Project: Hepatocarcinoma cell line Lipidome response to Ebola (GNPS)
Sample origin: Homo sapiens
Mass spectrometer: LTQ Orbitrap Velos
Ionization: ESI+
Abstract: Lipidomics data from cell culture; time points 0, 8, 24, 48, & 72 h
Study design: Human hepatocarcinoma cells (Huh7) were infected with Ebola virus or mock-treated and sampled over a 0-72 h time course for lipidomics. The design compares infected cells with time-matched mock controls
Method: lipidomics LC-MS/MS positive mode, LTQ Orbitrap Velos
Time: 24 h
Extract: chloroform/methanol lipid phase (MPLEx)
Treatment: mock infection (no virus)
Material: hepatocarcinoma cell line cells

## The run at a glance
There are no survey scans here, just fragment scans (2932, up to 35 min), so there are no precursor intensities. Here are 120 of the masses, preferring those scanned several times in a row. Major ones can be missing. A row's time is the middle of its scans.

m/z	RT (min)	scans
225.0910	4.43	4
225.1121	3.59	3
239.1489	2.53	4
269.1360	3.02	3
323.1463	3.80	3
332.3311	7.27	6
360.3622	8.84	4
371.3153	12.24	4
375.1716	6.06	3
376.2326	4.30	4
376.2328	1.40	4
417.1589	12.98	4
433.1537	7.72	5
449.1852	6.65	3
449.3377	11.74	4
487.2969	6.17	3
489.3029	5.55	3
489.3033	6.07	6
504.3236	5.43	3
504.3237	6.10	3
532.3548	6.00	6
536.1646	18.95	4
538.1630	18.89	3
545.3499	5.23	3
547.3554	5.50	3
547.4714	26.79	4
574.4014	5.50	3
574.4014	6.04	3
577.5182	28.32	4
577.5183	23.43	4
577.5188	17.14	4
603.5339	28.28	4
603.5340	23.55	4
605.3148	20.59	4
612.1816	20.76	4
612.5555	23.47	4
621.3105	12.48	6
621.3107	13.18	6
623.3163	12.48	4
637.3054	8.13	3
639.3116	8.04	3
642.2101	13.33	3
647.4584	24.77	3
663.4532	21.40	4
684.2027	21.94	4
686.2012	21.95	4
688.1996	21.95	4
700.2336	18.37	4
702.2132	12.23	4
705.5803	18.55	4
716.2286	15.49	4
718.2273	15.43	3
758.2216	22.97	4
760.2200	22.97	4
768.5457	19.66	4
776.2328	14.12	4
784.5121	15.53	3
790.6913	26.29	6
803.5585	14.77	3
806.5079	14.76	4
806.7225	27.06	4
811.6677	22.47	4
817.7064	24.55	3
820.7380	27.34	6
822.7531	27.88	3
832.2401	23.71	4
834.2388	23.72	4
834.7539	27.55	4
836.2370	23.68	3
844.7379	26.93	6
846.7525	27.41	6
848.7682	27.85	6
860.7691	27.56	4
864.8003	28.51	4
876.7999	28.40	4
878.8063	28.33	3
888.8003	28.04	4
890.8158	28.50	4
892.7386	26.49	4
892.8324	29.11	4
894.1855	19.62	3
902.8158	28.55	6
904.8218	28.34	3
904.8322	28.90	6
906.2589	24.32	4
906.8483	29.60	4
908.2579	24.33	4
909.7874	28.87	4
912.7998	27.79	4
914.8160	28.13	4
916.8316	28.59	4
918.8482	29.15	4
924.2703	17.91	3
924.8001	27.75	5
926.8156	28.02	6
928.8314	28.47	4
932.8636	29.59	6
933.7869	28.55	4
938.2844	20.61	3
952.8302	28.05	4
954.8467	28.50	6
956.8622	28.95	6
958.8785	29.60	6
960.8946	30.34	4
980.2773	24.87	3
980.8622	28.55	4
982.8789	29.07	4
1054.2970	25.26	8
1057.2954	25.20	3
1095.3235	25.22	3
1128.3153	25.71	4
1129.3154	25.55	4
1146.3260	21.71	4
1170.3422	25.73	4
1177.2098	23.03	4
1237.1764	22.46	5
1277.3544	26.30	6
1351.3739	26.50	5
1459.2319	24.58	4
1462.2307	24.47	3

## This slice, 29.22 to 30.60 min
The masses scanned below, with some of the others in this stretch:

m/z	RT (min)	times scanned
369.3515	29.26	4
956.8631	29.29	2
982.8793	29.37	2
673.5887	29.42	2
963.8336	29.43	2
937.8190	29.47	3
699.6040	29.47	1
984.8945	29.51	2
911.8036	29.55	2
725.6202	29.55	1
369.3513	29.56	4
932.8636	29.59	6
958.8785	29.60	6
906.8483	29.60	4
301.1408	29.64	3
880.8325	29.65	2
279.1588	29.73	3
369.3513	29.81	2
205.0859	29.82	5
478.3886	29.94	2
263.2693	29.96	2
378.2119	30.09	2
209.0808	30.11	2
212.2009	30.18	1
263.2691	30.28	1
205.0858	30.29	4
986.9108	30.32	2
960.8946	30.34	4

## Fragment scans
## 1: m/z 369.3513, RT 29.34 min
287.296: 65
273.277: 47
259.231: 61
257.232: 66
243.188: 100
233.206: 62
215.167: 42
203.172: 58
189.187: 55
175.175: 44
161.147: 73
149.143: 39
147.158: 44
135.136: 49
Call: Composition C27H45+; not identified further. This scan alone may not settle the call. Much of the strong signal is not assigned to this ion.

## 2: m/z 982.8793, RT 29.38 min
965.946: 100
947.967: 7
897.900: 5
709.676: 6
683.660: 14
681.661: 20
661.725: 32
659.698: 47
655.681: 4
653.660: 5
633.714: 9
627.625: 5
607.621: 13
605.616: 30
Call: Ion formula probably C63H116NO6+.

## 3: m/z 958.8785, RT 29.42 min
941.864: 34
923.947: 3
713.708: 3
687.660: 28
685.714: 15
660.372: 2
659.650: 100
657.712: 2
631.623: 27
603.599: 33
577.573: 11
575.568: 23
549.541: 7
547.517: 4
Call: Ion formula probably C61H116NO6+.

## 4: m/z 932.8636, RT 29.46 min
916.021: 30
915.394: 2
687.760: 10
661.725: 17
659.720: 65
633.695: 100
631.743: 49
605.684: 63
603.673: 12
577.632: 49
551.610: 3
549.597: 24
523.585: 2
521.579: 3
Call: Ion formula probably C59H114NO6+. This scan alone may not settle the call.

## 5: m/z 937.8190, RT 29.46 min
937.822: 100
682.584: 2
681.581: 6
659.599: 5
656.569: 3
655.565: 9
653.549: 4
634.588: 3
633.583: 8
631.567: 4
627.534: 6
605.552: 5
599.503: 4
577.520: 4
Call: C59H110NaO6+; most likely C59H110O6 as [M+Na]+. No structure assigned. Likely class: Glycerolipids.
Assigned peaks: 577.520 C37H69O4+; 605.552 C39H73O4+; 631.567 C41H75O4+; 633.583 C41H77O4+; 653.549 C41H74NaO4+; 659.599 C43H79O4+; 681.581 C43H78NaO4+; 937.822 C59H110NaO6+ precursor

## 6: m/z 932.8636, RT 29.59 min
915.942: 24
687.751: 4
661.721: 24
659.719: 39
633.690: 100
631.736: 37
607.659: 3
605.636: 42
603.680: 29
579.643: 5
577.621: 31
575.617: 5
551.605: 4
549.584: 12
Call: C59H114NO6+; most likely C59H110O6 as [M+NH4]+. No structure assigned.

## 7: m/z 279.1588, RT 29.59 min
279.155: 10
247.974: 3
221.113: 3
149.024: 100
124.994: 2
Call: C16H23O4+; most likely C16H22O4 as [M+H]+. No structure assigned. Likely class: Benzene and substituted derivatives.
Assigned peaks: 149.024 C8H5O3+
Possible structures for C16H22O4 [M+H]+ (probability): Dibutyl phthalate, CCCCOC(=O)c1ccccc1C(=O)OCCCC (0.27); Diisobutyl phthalate, CC(C)COC(=O)c1ccccc1C(=O)OCC(C)C (0.07); Octyl hydrogen phthalate, CCCCCCCCOC(=O)c1ccccc1C(=O)O (0.07); none of these (0.59)

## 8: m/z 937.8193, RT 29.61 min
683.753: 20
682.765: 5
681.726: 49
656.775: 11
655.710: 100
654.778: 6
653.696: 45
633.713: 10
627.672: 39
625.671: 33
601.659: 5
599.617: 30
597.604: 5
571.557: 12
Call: C59H110NaO6+; most likely C59H110O6 as [M+Na]+. No structure assigned. Likely class: Glycerolipids. This scan alone may not settle the call.

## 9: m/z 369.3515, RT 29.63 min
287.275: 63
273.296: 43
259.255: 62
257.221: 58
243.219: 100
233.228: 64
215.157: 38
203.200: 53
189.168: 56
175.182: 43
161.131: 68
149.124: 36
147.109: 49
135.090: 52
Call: Composition C27H45+; not identified further. This scan alone may not settle the call. Much of the strong signal is not assigned to this ion.

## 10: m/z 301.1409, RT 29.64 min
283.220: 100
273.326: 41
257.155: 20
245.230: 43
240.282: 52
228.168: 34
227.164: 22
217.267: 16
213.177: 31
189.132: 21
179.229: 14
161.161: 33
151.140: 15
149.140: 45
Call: Ion formula probably C16H22NaO4+. This scan alone may not settle the call.

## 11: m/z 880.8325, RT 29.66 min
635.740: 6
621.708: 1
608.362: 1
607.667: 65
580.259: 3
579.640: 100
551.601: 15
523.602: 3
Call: Ion formula probably C55H110NO6+. This scan alone may not settle the call.

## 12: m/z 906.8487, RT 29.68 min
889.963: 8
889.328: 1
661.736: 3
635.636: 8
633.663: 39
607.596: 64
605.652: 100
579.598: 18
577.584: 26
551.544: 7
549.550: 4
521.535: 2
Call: Ion formula probably C57H112NO6+.

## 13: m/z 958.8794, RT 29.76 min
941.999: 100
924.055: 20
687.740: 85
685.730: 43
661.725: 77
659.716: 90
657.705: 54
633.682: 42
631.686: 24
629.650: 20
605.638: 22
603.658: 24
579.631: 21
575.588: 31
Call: Ion formula probably C61H116NO6+.

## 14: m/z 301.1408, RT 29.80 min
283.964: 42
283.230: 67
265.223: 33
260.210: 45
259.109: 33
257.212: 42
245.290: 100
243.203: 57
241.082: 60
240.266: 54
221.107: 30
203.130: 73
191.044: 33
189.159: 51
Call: Ion formula probably C16H22NaO4+. This scan alone may not settle the call.

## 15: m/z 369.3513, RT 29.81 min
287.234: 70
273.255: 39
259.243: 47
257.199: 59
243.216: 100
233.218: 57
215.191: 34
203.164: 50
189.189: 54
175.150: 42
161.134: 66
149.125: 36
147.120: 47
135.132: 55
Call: Ion formula probably C27H45+. This scan alone may not settle the call. Much of the strong signal is not assigned to this ion.

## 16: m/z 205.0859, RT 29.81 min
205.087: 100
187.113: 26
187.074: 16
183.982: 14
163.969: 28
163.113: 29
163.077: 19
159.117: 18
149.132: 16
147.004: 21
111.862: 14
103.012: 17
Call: Ion formula probably C12H13O3+. This scan alone may not settle the call.

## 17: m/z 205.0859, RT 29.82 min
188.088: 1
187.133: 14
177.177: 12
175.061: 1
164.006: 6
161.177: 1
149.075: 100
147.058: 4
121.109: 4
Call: Ion formula probably C12H13O3+. This scan alone may not settle the call. Much of the strong signal is not assigned to this ion.

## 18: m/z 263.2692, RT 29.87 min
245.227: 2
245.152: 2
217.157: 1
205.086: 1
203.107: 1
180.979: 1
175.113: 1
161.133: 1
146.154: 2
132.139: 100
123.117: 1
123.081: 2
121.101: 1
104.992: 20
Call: Ion formula probably C14H35N2O2+.
Assigned peaks: 132.139 C7H18NO+

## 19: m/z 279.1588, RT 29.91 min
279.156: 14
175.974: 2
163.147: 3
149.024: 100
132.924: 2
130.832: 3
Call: C16H23O4+; most likely C16H22O4 as [M+H]+. No structure assigned. Likely class: Benzene and substituted derivatives.
Assigned peaks: 149.024 C8H5O3+; 279.156 C16H23O4+ precursor
Possible structures for C16H22O4 [M+H]+ (probability): Dibutyl phthalate, CCCCOC(=O)c1ccccc1C(=O)OCCCC (0.32); Diisobutyl phthalate, CC(C)COC(=O)c1ccccc1C(=O)OCC(C)C (0.10); Octyl hydrogen phthalate, CCCCCCCCOC(=O)c1ccccc1C(=O)O (0.06); none of these (0.52)

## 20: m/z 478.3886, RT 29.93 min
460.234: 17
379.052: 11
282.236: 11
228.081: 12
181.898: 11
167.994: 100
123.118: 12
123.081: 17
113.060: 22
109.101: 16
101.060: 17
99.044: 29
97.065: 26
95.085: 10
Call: Ion formula probably C29H52NO4+.

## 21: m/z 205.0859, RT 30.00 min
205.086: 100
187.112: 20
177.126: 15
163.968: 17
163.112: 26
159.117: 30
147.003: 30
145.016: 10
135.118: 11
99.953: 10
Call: Ion formula probably C12H13O3+. This scan alone may not settle the call.

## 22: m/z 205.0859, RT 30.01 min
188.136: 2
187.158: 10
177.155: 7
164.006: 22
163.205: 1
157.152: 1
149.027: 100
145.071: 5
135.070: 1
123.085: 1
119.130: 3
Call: Ion formula probably C12H13O3+. Much of the strong signal is not assigned to this ion.

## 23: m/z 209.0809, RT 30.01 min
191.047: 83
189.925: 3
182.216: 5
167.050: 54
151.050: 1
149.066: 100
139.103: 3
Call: Ion formula probably C11H13O4+. This scan alone may not settle the call. Much of the strong signal is not assigned to this ion.

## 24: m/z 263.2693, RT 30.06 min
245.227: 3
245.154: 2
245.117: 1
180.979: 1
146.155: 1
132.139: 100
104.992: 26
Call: Ion formula probably C14H35N2O2+.
Assigned peaks: 132.139 C7H18NO+

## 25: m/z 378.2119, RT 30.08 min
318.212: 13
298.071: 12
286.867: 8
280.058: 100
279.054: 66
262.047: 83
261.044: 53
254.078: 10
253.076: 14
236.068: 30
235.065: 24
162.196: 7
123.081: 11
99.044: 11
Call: Low-mass fragments fit 123.081 C8H11O+, 99.044 C5H7O2+. No formula scored well. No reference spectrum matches.

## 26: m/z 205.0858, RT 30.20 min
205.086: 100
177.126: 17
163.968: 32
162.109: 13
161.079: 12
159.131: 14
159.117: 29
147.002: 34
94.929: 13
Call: Ion formula probably C12H13O3+. This scan alone may not settle the call.

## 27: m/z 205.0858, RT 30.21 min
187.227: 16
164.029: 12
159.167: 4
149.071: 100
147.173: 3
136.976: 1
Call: Ion formula probably C12H13O3+. Much of the strong signal is not assigned to this ion.

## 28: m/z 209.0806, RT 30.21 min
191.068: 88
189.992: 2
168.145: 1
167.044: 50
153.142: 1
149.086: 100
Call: Composition C11H13O4+; not identified further. This scan alone may not settle the call. Much of the strong signal is not assigned to this ion.

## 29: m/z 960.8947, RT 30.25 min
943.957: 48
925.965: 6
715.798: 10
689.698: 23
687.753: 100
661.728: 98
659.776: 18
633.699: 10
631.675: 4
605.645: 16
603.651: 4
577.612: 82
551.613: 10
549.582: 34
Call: Ion formula probably C61H118NO6+. This scan alone may not settle the call.

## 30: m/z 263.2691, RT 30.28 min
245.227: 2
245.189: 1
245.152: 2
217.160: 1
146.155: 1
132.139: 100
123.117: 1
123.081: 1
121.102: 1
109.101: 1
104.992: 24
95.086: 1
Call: Ion formula probably C14H35N2O2+.
Assigned peaks: 132.139 C7H18NO+

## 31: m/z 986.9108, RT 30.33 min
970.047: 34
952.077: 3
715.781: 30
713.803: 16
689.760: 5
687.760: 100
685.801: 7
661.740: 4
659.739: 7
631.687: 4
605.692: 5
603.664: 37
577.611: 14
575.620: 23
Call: Ion formula probably C63H120NO6+. This scan alone may not settle the call.

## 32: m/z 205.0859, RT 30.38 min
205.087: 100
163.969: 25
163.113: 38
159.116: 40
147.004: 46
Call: Ion formula probably C12H13O3+. This scan alone may not settle the call.

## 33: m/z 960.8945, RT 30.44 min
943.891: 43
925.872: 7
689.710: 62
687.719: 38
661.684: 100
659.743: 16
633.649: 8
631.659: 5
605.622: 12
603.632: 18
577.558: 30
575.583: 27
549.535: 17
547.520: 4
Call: Ion formula probably C61H118NO6+. Likely class: Glycerolipids.
Assigned peaks: 577.558 C38H73O3+; 605.622 C41H81O2+; 659.743 C47H95+; 661.684 C45H89O2+; 943.891 C61H117NO5+•

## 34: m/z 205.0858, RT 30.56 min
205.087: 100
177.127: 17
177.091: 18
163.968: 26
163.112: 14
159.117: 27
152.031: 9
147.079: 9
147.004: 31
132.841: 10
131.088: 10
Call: Ion formula probably C12H13O3+. This scan alone may not settle the call.

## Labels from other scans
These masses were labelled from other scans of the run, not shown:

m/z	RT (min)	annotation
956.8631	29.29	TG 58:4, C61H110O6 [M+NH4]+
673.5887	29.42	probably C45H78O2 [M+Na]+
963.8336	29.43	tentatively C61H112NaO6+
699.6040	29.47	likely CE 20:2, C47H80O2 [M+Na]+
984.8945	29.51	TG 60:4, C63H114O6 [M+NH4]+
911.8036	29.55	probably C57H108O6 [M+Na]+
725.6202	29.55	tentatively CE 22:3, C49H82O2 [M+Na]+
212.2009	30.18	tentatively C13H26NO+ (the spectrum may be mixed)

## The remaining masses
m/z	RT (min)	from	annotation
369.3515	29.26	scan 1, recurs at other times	probably C27H45+ (the spectrum may be mixed) (perhaps background, or a peak's tail)
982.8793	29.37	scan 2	tentatively C63H116NO6+
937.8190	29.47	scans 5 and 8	probably C59H110O6 [M+Na]+
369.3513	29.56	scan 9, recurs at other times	probably C27H45+ (the spectrum may be mixed) (perhaps background, or a peak's tail)
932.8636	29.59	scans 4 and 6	probably C59H110O6 [M+NH4]+
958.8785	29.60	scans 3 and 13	tentatively C61H116NO6+
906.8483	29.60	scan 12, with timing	probably [M+NH4]+ of the molecule that gives 911.8036 (C57H108O6)
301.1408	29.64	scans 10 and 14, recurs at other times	tentatively C16H22NaO4+ (perhaps background, or a peak's tail)
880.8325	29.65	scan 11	tentatively C55H110NO6+
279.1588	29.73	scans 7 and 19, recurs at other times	probably C16H22O4 [M+H]+ (perhaps background, or a peak's tail)
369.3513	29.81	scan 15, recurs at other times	tentatively C27H45+ (the spectrum may be mixed) (perhaps background, or a peak's tail)
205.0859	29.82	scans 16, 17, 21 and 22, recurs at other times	tentatively C12H13O3+ (perhaps background, or a peak's tail)
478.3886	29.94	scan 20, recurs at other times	tentatively C29H52NO4+ (perhaps background, or a peak's tail)
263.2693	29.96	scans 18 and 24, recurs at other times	tentatively C14H35N2O2+ (perhaps background, or a peak's tail)
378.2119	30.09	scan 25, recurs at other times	unlabelled (perhaps background, or a peak's tail)
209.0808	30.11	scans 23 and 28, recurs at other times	tentatively C11H13O4+ (the spectrum may be mixed) (perhaps background, or a peak's tail)
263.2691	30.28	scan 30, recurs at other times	tentatively C14H35N2O2+ (perhaps background, or a peak's tail)
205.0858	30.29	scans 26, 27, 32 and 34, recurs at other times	tentatively C12H13O3+ (perhaps background, or a peak's tail)
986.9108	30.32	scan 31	tentatively C63H120NO6+
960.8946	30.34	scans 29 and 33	tentatively C61H118NO6+

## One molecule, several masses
- At 29.55 min, 2 masses probably come from one molecule, C57H108O6: 911.8036 [M+Na]+ and 906.8483 [M+NH4]+.